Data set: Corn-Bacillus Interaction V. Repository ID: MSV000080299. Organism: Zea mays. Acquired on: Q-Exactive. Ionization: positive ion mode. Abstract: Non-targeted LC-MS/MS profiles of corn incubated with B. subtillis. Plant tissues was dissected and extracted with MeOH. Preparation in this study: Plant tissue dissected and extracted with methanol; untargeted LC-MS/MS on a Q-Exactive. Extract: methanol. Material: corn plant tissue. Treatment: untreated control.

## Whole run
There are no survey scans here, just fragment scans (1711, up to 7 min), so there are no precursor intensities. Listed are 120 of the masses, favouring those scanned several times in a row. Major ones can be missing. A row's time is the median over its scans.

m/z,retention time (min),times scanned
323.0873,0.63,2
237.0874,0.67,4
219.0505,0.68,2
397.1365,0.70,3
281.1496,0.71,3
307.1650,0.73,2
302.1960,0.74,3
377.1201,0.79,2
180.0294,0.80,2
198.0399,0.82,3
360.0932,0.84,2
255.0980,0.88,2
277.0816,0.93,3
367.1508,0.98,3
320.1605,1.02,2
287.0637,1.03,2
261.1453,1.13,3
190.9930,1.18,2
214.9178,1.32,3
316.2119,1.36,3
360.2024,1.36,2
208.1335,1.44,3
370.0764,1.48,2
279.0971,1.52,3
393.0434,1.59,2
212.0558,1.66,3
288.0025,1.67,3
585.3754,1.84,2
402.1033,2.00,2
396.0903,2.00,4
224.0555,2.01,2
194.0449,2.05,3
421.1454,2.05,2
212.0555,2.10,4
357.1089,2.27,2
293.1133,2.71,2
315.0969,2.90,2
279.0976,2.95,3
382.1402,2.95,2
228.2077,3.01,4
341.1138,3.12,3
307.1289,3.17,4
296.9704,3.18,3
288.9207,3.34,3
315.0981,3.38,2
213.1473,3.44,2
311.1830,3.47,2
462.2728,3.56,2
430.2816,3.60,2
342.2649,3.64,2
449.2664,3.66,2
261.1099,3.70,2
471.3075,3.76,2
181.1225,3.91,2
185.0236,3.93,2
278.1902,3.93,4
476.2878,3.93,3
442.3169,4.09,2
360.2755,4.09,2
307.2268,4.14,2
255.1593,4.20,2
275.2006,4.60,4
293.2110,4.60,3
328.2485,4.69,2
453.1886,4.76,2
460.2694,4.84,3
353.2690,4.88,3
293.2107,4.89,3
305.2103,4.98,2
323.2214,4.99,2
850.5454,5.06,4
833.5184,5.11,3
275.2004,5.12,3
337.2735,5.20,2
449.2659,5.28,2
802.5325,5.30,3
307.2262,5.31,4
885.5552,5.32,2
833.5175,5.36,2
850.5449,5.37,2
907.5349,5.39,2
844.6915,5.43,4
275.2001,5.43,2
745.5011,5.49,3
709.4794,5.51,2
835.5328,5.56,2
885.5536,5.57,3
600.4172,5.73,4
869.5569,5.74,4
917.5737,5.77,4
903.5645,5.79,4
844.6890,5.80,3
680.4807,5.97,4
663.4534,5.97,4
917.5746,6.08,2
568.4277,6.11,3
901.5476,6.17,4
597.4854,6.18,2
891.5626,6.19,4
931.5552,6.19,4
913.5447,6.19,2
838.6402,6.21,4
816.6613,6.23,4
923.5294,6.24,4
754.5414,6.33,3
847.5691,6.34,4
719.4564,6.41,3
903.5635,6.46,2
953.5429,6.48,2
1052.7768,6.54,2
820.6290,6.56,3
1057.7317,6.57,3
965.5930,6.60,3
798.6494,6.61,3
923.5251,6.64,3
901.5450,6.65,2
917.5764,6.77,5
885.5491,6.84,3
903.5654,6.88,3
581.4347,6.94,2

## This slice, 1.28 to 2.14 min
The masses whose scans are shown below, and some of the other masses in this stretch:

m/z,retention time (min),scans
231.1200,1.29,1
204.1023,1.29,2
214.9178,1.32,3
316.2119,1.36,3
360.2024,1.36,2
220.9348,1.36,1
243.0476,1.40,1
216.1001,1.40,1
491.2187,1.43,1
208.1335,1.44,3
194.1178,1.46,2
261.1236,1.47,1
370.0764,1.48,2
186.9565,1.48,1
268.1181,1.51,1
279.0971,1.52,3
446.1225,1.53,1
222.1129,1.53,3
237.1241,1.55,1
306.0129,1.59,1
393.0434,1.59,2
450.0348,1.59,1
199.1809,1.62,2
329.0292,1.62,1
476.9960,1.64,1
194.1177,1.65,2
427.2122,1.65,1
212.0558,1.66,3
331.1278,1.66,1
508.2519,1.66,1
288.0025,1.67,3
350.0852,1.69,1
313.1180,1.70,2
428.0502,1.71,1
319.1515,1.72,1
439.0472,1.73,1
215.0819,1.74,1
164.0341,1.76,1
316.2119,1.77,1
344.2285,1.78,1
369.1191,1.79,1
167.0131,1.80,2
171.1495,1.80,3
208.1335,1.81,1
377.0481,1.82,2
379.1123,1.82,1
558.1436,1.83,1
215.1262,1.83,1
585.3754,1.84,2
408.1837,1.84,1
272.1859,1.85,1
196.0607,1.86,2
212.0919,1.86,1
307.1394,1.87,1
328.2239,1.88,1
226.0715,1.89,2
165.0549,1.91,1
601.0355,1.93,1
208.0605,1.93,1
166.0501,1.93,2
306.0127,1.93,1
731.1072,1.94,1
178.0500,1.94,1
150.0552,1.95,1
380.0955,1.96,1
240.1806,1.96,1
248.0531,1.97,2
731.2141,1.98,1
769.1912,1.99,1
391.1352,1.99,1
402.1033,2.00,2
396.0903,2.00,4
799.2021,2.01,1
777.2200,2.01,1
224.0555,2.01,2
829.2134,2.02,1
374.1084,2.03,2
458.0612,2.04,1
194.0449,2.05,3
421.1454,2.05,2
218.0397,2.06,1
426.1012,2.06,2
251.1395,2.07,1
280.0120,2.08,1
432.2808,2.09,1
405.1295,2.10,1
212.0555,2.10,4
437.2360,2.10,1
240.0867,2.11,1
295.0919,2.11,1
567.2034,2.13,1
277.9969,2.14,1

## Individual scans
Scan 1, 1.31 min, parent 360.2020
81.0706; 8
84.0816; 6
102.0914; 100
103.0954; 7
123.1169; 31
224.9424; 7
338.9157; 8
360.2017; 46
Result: Ion C17H30NO7+, likely [M+H]+ of C17H29NO7; structure open.
Ranked candidates for C17H29NO7 [M+H]+:
13% CC1(C)CC(OC(=O)CC(CC(=O)O)C(=O)O)CC(C)(C)N1CCO (in silico)
87% other
Peak formulas, by exact mass:
m/z 81.0706 C6H9+
m/z 84.0816 C5H10N+
m/z 102.0914 C5H12NO+
m/z 123.1169 C9H15+
m/z 360.2017 precursor

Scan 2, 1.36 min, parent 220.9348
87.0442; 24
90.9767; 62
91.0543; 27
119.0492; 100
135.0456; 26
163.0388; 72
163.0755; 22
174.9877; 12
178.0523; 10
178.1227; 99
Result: Formula: undetermined. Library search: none.

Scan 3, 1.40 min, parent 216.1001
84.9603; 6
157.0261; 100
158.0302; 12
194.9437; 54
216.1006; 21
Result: The ion is C11H15NNaO2+. Another ion of the same compound would help confirm this.
Peak formulas, by exact mass:
m/z 157.0261 C8H6NaO2+ (loss of C3H9N)
m/z 216.1006 precursor

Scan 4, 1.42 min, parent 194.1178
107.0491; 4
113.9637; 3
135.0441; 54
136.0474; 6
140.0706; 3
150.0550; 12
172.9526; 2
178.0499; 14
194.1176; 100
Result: The ion is C11H16NO2+.
Peak formulas, by exact mass:
m/z 107.0491 C7H7O+ (loss of C4H9NO)
m/z 135.0441 C8H7O2+ (loss of C3H9N)
m/z 140.0706 C7H10NO2+ (loss of C4H6)
m/z 150.0550 C8H8NO2+ (loss of C3H8)
m/z 194.1176 precursor

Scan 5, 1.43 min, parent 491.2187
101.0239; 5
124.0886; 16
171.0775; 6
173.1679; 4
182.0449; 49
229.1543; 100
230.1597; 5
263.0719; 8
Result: The ion is C20H35N4O8S+.
Peak formulas, by exact mass:
m/z 101.0239 C4H5O3+
m/z 171.0775 C7H11N2O3+
m/z 182.0449 C8H8NO4+
m/z 229.1543 C11H21N2O3+

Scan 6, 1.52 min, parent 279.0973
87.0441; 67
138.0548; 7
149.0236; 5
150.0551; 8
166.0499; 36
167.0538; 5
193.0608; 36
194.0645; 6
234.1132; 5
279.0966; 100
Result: Best formula C13H14N2O5 as [M+H]+; not identified further.
Peak formulas, by exact mass:
m/z 87.0441 C4H7O2+ (loss of C9H8N2O3)
m/z 138.0548 C7H8NO2+ (loss of C6H7NO3)
m/z 149.0236 C8H5O3+ (loss of C5H10N2O2)
m/z 150.0551 C8H8NO2+ (loss of C5H7NO3)
m/z 166.0499 C8H8NO3+ (loss of C5H7NO2)
m/z 193.0608 C9H9N2O3+ (loss of C4H6O2)
m/z 279.0966 precursor

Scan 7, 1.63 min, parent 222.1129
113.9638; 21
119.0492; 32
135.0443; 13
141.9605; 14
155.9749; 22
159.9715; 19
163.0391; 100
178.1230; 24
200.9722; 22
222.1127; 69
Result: The ion is C12H16NO3+.
Peak formulas, by exact mass:
m/z 119.0492 C8H7O+ (loss of C4H9NO2)
m/z 135.0443 C8H7O2+ (loss of C4H9NO)
m/z 163.0391 C9H7O3+ (loss of C3H9N)
m/z 178.1230 C11H16NO+ (loss of CO2)
m/z 222.1127 precursor

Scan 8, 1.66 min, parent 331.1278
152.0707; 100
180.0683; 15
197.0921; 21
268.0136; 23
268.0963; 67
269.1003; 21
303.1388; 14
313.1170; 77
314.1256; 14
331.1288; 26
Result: Precursor loses H2O to 313.1170. Tentative formulas, best first: C17H19N2O5+, score 0.54. The first would be C17H18N2O5 as [M+H]+. If C17H19N2O5+: assigned ions: 313.1170 C17H17N2O4+, 268.0963 C16H14NO3+, 197.0921 C9H13N2O3+, 152.0707 C8H10NO2+. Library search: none.

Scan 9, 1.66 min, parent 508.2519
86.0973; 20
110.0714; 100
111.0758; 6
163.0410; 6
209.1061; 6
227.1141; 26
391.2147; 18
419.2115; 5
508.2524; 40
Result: Ion C22H34N7O7+, likely [M+H]+ of C22H33N7O7; structure open.
Ranked candidates for C22H33N7O7 [M+H]+:
21% CCC(C)C(NC(=O)CNC(=O)C1CCC(=O)N1)C(=O)NC(Cc1cnc[nH]1)C(=O)NC(C)C(=O)O (in silico)
79% other
Peak formulas, by exact mass:
m/z 86.0973 C5H12N+
m/z 110.0714 C5H8N3+
m/z 209.1061 C14H13N2+
m/z 508.2524 precursor

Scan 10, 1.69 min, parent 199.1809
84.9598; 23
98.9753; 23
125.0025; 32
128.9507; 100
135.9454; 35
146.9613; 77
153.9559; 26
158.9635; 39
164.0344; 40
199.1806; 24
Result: Tentative composition C11H23N2O+. This spectrum alone may not be enough to confirm it. Much of the strong signal is not assigned to this ion.

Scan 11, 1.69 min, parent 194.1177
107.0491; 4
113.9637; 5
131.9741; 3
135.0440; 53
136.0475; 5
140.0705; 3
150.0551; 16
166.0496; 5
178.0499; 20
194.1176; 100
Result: Ion C11H16NO2+, likely [M+H]+ of C11H15NO2; structure open.
Peak formulas, by exact mass:
m/z 107.0491 C7H7O+ (loss of C4H9NO)
m/z 135.0440 C8H7O2+ (loss of C3H9N)
m/z 140.0705 C7H10NO2+ (loss of C4H6)
m/z 150.0551 C8H8NO2+ (loss of C3H8)
m/z 194.1176 precursor

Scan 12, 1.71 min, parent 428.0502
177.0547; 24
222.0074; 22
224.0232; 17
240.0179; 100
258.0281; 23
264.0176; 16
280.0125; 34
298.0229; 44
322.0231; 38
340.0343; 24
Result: Tentative formulas, best first: C13H18NO13S+, score 0.11. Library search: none.

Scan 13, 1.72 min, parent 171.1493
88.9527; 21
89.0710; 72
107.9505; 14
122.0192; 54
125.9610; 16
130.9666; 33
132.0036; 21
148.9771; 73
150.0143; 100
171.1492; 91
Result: Tentative composition C9H19N2O+. This spectrum alone may not be enough to confirm it. Much of the strong signal is not assigned to this ion.

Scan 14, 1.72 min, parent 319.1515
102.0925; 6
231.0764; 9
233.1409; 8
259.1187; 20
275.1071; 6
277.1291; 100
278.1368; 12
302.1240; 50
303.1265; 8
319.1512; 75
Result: Tentative composition C14H19N6O3+.
Peak formulas, by exact mass:
m/z 102.0925 C5H12NO+
m/z 231.0764 C12H11N2O3+ (loss of C2H8N4)
m/z 233.1409 C12H17N4O+ (loss of C2H2N2O2)
m/z 259.1187 C13H15N4O2+ (loss of CH4N2O)
m/z 277.1291 C13H17N4O3+ (loss of CH2N2)
m/z 278.1368 C13H18N4O3+•
m/z 302.1240 C14H16N5O3+ (loss of NH3)
m/z 319.1512 precursor

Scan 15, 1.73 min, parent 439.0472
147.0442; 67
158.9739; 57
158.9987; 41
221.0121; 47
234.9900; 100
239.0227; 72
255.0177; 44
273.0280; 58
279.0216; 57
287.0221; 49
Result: Reads as metal adduct ion.

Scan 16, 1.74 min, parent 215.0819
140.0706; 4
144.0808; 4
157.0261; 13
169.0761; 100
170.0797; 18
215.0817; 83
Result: Ion C12H11N2O2+, likely [M+H]+ of C12H10N2O2; structure open.
Peak formulas, by exact mass:
m/z 144.0808 C10H10N+ (loss of C2HNO2)
m/z 169.0761 C11H9N2+ (loss of CH2O2)
m/z 215.0817 precursor

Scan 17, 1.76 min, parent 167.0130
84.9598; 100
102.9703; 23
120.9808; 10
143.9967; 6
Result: Reads as inorganic or metal-containing ion.

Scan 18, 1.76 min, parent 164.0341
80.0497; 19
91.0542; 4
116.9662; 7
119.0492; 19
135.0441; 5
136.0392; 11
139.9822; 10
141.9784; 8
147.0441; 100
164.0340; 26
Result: Tentative composition C8H6NO3+. Much of the strong signal is not assigned to this ion.

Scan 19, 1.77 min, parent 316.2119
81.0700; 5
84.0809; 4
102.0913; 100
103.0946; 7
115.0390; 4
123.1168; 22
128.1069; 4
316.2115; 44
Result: Ion C16H30NO5+, likely [M+H]+ of C16H29NO5; structure open.
Ranked candidates for C16H29NO5 [M+H]+:
11% COC(=O)CCC(=O)OCCN1C(C)(C)CC(O)CC1(C)C
3% CC1(C)CC(OC(=O)CCCC(=O)O)CC(C)(C)N1CCO (in silico)
3% COC(=O)CCC(=O)OC1CC(C)(C)N(CCO)C(C)(C)C1 (in silico)
83% other
Peak formulas, by exact mass:
m/z 81.0700 C6H9+
m/z 84.0809 C5H10N+
m/z 102.0913 C5H12NO+
m/z 115.0390 C5H7O3+
m/z 123.1168 C9H15+ (loss of C7H15NO5)
m/z 128.1069 C7H14NO+ (loss of C9H16O4)
m/z 316.2115 precursor

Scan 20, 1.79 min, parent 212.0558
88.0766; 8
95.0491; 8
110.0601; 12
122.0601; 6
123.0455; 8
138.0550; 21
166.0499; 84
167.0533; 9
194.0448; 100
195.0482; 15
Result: The ion is C9H10NO5+.
Peak formulas, by exact mass:
m/z 95.0491 C6H7O+ (loss of C3H3NO4)
m/z 110.0601 C6H8NO+ (loss of C3H2O4)
m/z 122.0601 C7H8NO+ (loss of C2H2O4)
m/z 138.0550 C7H8NO2+ (loss of C2H2O3)
m/z 166.0499 C8H8NO3+ (loss of CH2O2)
m/z 194.0448 C9H8NO4+ (loss of H2O)

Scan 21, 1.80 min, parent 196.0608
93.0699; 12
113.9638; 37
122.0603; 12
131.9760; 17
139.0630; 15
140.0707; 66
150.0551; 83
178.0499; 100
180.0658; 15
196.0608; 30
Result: The ion is C9H10NO4+.
Peak formulas, by exact mass:
m/z 93.0699 C7H9+ (loss of C2HNO4)
m/z 122.0603 C7H8NO+ (loss of C2H2O3)
m/z 139.0630 C7H9NO2+•
m/z 140.0707 C7H10NO2+ (loss of C2O2)
m/z 150.0551 C8H8NO2+ (loss of CH2O2)
m/z 178.0499 C9H8NO3+ (loss of H2O)
m/z 196.0608 precursor

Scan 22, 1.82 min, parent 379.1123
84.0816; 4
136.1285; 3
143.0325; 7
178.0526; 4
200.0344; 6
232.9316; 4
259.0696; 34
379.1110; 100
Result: Low-mass fragments fit 84.0816 C5H10N+. Formula: undetermined. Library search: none.

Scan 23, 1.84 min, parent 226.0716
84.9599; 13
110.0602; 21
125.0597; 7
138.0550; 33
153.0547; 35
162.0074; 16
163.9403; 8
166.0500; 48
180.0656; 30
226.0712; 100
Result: Ion C10H12NO5+, likely [M+H]+ of C10H11NO5; structure open.
Peak formulas, by exact mass:
m/z 110.0602 C6H8NO+ (loss of C4H4O4)
m/z 125.0597 C7H9O2+ (loss of C3H3NO3)
m/z 138.0550 C7H8NO2+ (loss of C3H4O3)
m/z 153.0547 C8H9O3+ (loss of C2H3NO2)
m/z 166.0500 C8H8NO3+ (loss of C2H4O2)
m/z 180.0656 C9H10NO3+ (loss of CH2O2)
m/z 226.0712 precursor

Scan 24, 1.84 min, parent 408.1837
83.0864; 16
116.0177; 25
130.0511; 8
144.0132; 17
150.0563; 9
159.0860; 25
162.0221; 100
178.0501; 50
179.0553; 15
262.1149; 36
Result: Ion C16H30N3O7S+, likely [M+H]+ of C16H29N3O7S; structure open.
Peak formulas, by exact mass:
m/z 83.0864 C6H11+
m/z 116.0177 C4H6NOS+
m/z 130.0511 C5H8NO3+
m/z 162.0221 C5H8NO3S+
m/z 178.0501 C9H8NO3+

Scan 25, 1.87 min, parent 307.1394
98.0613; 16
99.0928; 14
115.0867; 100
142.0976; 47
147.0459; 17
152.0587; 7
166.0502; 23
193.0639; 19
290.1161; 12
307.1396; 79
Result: Level 4: C14H19N4O4+.
Peak formulas, by exact mass:
m/z 98.0613 C5H8NO+
m/z 99.0928 C5H11N2+
m/z 115.0867 C5H11N2O+ (loss of C9H8N2O3)
m/z 142.0976 C6H12N3O+ (loss of C8H7NO3)
m/z 166.0502 C8H8NO3+ (loss of C6H11N3O)
m/z 193.0639 C12H7N3+•
m/z 307.1396 precursor

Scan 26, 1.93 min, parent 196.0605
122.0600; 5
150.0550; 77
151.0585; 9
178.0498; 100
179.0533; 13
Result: The ion is C9H10NO4+.
Peak formulas, by exact mass:
m/z 122.0600 C7H8NO+ (loss of C2H2O3)
m/z 150.0550 C8H8NO2+ (loss of CH2O2)
m/z 178.0498 C9H8NO3+ (loss of H2O)

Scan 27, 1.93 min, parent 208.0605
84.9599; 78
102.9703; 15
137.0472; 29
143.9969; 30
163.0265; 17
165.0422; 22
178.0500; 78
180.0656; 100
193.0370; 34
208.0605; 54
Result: Elutes with scan 23, and together they fit one molecule, C10H11NO5, as [M+H]+ there and [M+H-H2O]+ here. That would make the ion C10H10NO4+.
Peak formulas, by exact mass:
m/z 137.0472 C7H7NO2+•
m/z 163.0265 C8H5NO3+•
m/z 165.0422 C8H7NO3+•
m/z 178.0500 C9H8NO3+ (loss of CH2O)
m/z 180.0656 C9H10NO3+ (loss of CO)
m/z 193.0370 C9H7NO4+•
m/z 208.0605 precursor

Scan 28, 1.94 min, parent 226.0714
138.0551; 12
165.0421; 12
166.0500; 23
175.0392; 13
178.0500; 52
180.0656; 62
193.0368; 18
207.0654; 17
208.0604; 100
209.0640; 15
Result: Ion C10H12NO5+, likely [M+H]+ of C10H11NO5; structure open.
Peak formulas, by exact mass:
m/z 138.0551 C7H8NO2+ (loss of C3H4O3)
m/z 165.0421 C8H7NO3+•
m/z 166.0500 C8H8NO3+ (loss of C2H4O2)
m/z 178.0500 C9H8NO3+ (loss of CH4O2)
m/z 180.0656 C9H10NO3+ (loss of CH2O2)
m/z 193.0368 C9H7NO4+•
m/z 208.0604 C10H10NO4+ (loss of H2O)

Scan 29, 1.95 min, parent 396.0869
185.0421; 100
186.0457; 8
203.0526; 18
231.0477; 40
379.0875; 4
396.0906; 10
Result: [M+Na]+ of C15H19NO10; probably DIMBOA + O-Hex, COc1ccc2c(c1)OC(OC1OC(CO)C(O)C(O)C1O)C(=O)N2O or a near isomer.
Peak formulas, by exact mass:
m/z 185.0421 C6H10NaO5+
m/z 203.0526 C6H12NaO6+ (loss of C9H7NO4)
m/z 231.0477 C7H12NaO7+ (loss of C8H7NO3)
m/z 396.0906 precursor

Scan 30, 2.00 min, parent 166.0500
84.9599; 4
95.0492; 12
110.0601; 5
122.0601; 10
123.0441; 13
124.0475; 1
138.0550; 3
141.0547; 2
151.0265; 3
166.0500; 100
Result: Tentative: Coixol (C8H7NO3, [M+H]+), COc1ccc2[nH]c(=O)oc2c1, or a close isomer.
Peak formulas, by exact mass:
m/z 95.0492 C6H7O+ (loss of C2HNO2)
m/z 110.0601 C6H8NO+ (loss of C2O2)
m/z 122.0601 C7H8NO+ (loss of CO2)
m/z 123.0441 C7H7O2+ (loss of HNCO)
m/z 138.0550 C7H8NO2+ (loss of CO)
m/z 151.0265 C7H5NO3+•
m/z 166.0500 precursor

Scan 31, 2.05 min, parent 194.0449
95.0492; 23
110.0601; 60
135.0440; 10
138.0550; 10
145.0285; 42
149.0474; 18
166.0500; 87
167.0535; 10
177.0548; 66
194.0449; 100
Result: The ion is C9H8NO4+.
Peak formulas, by exact mass:
m/z 95.0492 C6H7O+ (loss of C3HNO3)
m/z 110.0601 C6H8NO+ (loss of C3O3)
m/z 135.0440 C8H7O2+ (loss of CHNO2)
m/z 138.0550 C7H8NO2+ (loss of C2O2)
m/z 149.0474 C8H7NO2+•
m/z 166.0500 C8H8NO3+ (loss of CO)
m/z 194.0449 precursor

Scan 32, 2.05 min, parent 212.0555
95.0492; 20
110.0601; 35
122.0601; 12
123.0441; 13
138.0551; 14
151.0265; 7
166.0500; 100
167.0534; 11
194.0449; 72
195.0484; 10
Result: The ion is C9H10NO5+.
Peak formulas, by exact mass:
m/z 95.0492 C6H7O+ (loss of C3H3NO4)
m/z 110.0601 C6H8NO+ (loss of C3H2O4)
m/z 122.0601 C7H8NO+ (loss of C2H2O4)
m/z 123.0441 C7H7O2+ (loss of C2H3NO3)
m/z 138.0551 C7H8NO2+ (loss of C2H2O3)
m/z 166.0500 C8H8NO3+ (loss of CH2O2)
m/z 194.0449 C9H8NO4+ (loss of H2O)

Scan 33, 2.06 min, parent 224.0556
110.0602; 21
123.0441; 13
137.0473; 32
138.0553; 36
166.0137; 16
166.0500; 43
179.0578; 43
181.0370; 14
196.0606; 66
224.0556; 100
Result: The ion is C10H10NO5+.
Peak formulas, by exact mass:
m/z 110.0602 C6H8NO+ (loss of C4H2O4)
m/z 123.0441 C7H7O2+ (loss of C3H3NO3)
m/z 137.0473 C7H7NO2+•
m/z 138.0553 C7H8NO2+ (loss of C3H2O3)
m/z 166.0137 C7H4NO4+ (loss of C3H6O)
m/z 166.0500 C8H8NO3+ (loss of C2H2O2)
m/z 179.0578 C9H9NO3+•
m/z 181.0370 C8H7NO4+•
m/z 196.0606 C9H10NO4+ (loss of CO)
m/z 224.0556 precursor

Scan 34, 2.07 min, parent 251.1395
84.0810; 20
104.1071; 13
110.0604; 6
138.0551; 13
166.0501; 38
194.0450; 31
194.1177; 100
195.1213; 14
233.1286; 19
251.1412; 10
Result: Ion C13H19N2O3+, likely [M+H]+ of C13H18N2O3; structure open.
Peak formulas, by exact mass:
m/z 84.0810 C5H10N+ (loss of C8H9NO3)
m/z 104.1071 C5H14NO+ (loss of C8H5NO2)
m/z 110.0604 C6H8NO+ (loss of C7H11NO2)
m/z 138.0551 C7H8NO2+ (loss of C6H11NO)
m/z 166.0501 C8H8NO3+ (loss of C5H11N)
m/z 194.1177 C11H16NO2+ (loss of C2H3NO)
m/z 233.1286 C13H17N2O2+ (loss of H2O)
m/z 251.1412 precursor

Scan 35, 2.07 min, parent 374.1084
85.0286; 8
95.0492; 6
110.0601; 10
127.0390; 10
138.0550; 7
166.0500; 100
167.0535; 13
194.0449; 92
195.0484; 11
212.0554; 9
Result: Appears at about the same time as scan 29, and together they fit one molecule, C15H19NO10, as [M+Na]+ there and [M+H]+ here. C15H19NO10, [M+H]+: DIMBOA + O-Hex or an isomer (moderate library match). COc1ccc2c(c1)OC(OC1OC(CO)C(O)C(O)C1O)C(=O)N2O.
Peak formulas, by exact mass:
m/z 85.0286 C4H5O2+
m/z 95.0492 C6H7O+
m/z 110.0601 C6H8NO+
m/z 138.0550 C7H8NO2+
m/z 166.0500 C8H8NO3+
m/z 194.0449 C9H8NO4+ (loss of C6H12O6)
m/z 212.0554 C9H10NO5+ (loss of C6H10O5)

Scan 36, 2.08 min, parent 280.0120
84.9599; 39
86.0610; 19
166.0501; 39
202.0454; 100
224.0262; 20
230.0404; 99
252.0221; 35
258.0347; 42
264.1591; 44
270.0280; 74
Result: Low-mass fragments fit 86.0610 C4H8NO+. Formula: undetermined. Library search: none.

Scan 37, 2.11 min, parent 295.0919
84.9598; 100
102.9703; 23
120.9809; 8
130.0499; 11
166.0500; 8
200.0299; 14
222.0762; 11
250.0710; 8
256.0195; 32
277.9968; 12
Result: Low-mass fragments fit 130.0499 C5H8NO3+. Formula: undetermined. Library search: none.

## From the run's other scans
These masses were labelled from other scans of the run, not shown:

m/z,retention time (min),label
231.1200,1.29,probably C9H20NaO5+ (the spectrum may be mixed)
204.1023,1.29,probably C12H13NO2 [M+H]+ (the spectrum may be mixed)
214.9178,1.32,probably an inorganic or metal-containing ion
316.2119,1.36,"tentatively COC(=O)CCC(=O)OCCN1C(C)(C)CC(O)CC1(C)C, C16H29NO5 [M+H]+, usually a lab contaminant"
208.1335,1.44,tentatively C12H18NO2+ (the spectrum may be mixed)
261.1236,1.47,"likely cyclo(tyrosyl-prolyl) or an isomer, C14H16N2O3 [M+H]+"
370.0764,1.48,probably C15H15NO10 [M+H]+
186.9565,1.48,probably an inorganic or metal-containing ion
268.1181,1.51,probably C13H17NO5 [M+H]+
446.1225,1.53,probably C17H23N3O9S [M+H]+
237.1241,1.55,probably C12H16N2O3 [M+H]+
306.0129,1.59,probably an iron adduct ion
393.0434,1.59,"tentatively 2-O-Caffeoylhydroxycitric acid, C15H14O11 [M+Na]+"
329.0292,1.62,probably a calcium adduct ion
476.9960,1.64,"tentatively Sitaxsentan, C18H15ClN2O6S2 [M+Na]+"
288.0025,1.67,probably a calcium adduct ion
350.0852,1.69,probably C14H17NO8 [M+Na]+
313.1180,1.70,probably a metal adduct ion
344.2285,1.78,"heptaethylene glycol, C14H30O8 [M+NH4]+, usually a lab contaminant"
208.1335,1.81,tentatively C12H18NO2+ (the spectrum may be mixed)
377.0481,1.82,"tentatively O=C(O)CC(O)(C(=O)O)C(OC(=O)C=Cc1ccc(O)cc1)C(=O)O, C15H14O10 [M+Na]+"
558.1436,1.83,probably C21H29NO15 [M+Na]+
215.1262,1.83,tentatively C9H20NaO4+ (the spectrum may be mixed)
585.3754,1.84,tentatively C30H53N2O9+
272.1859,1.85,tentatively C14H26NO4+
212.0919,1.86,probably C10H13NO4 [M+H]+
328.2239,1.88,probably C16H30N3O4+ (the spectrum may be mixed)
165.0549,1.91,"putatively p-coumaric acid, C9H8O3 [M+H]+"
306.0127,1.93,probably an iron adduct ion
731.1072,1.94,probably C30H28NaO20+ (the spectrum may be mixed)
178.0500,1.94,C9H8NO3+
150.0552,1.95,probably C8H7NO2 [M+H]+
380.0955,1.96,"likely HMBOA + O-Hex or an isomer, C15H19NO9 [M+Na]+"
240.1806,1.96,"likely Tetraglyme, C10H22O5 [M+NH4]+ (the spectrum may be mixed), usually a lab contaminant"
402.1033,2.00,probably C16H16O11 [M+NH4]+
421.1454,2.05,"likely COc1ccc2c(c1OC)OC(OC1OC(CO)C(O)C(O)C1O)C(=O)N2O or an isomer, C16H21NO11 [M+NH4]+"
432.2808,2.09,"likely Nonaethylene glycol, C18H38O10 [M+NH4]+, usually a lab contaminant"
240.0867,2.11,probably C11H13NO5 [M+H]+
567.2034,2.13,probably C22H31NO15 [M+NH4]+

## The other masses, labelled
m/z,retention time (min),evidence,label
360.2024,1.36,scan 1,probably C17H29NO7 [M+H]+
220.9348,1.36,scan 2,unassigned
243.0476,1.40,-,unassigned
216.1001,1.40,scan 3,probably C11H15NNaO2+
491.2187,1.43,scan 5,C20H35N4O8S+
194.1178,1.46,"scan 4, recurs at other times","C11H16NO2+ (perhaps background, or a peak's tail)"
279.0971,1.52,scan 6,probably C13H14N2O5 [M+H]+
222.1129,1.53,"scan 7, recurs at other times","C12H16NO3+ (perhaps background, or a peak's tail)"
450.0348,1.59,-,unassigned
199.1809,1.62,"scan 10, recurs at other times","tentatively C11H23N2O+ (the spectrum may be mixed) (perhaps background, or a peak's tail)"
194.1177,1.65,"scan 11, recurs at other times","probably C11H15NO2 [M+H]+ (perhaps background, or a peak's tail)"
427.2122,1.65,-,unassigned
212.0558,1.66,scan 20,C9H10NO5+
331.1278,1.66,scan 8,unassigned
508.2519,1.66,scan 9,probably C22H33N7O7 [M+H]+
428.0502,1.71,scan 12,unassigned
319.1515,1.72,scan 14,tentatively C14H19N6O3+
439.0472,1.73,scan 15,probably a metal adduct ion
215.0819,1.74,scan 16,probably C12H10N2O2 [M+H]+
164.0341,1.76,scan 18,tentatively C8H6NO3+ (the spectrum may be mixed)
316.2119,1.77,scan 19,probably C16H29NO5 [M+H]+
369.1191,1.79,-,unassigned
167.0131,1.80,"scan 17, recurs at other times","probably an inorganic or metal-containing ion (perhaps background, or a peak's tail)"
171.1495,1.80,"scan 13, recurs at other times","tentatively C9H19N2O+ (the spectrum may be mixed) (perhaps background, or a peak's tail)"
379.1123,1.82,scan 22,unassigned
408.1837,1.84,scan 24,probably C16H29N3O7S [M+H]+
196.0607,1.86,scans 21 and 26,C9H10NO4+
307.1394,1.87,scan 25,C14H19N4O4+
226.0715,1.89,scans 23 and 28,probably C10H11NO5 [M+H]+
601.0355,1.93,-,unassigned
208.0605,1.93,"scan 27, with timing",probably [M+H-H2O]+ of the molecule that gives 226.0715 (C10H11NO5)
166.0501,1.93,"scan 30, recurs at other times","tentatively Coixol or an isomer, C8H7NO3 [M+H]+ (perhaps background, or a peak's tail)"
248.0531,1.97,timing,probably [M+Na]+ of the molecule that gives 226.0715 (C10H11NO5)
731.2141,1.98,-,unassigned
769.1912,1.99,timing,probably [2M+Na]+ of the molecule that gives 396.0903 (likely DIMBOA + O-Hex or an isomer)
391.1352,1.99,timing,probably [M+NH4]+ of the molecule that gives 396.0903 (likely DIMBOA + O-Hex or an isomer)
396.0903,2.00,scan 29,"likely DIMBOA + O-Hex or an isomer, C15H19NO10 [M+Na]+"
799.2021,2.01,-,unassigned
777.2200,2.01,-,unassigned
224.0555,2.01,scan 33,C10H10NO5+
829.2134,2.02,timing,probably [2M+Na]+ of the molecule that gives 421.1454 (C16H21NO11)
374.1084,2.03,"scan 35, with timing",probably [M+H]+ of the molecule that gives 396.0903 (likely DIMBOA + O-Hex or an isomer)
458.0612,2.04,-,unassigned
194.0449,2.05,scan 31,C9H8NO4+
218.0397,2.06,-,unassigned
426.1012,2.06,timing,probably [M+Na]+ of the molecule that gives 421.1454 (C16H21NO11)
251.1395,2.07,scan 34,probably C13H18N2O3 [M+H]+
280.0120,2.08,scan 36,unassigned
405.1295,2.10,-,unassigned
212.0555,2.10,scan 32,C9H10NO5+
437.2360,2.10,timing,"probably [M+Na]+ of the molecule that gives 432.2808 (likely Nonaethylene glycol), usually a lab contaminant"
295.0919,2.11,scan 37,unassigned
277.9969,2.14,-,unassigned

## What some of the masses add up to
- At 1.89 min, 3 masses probably come from one molecule, C10H11NO5: 226.0715 [M+H]+, 248.0531 [M+Na]+ and 208.0605 [M+H-H2O]+.
- At 2.00 min, 4 masses probably come from one molecule, likely DIMBOA + O-Hex or an isomer (C15H19NO10): 396.0903 [M+Na]+, 374.1084 [M+H]+, 391.1352 [M+NH4]+ and 769.1912 [2M+Na]+.
- At 2.05 min, 3 masses probably come from one molecule, likely COc1ccc2c(c1OC)OC(OC1OC(CO)C(O)C(O)C1O)C(=O)N2O or an isomer (C16H21NO11): 421.1454 [M+NH4]+, 426.1012 [M+Na]+ and 829.2134 [2M+Na]+.
- At 2.09 min, 2 masses probably come from one molecule, likely Nonaethylene glycol (C18H38O10), usually a lab contaminant: 432.2808 [M+NH4]+ and 437.2360 [M+Na]+.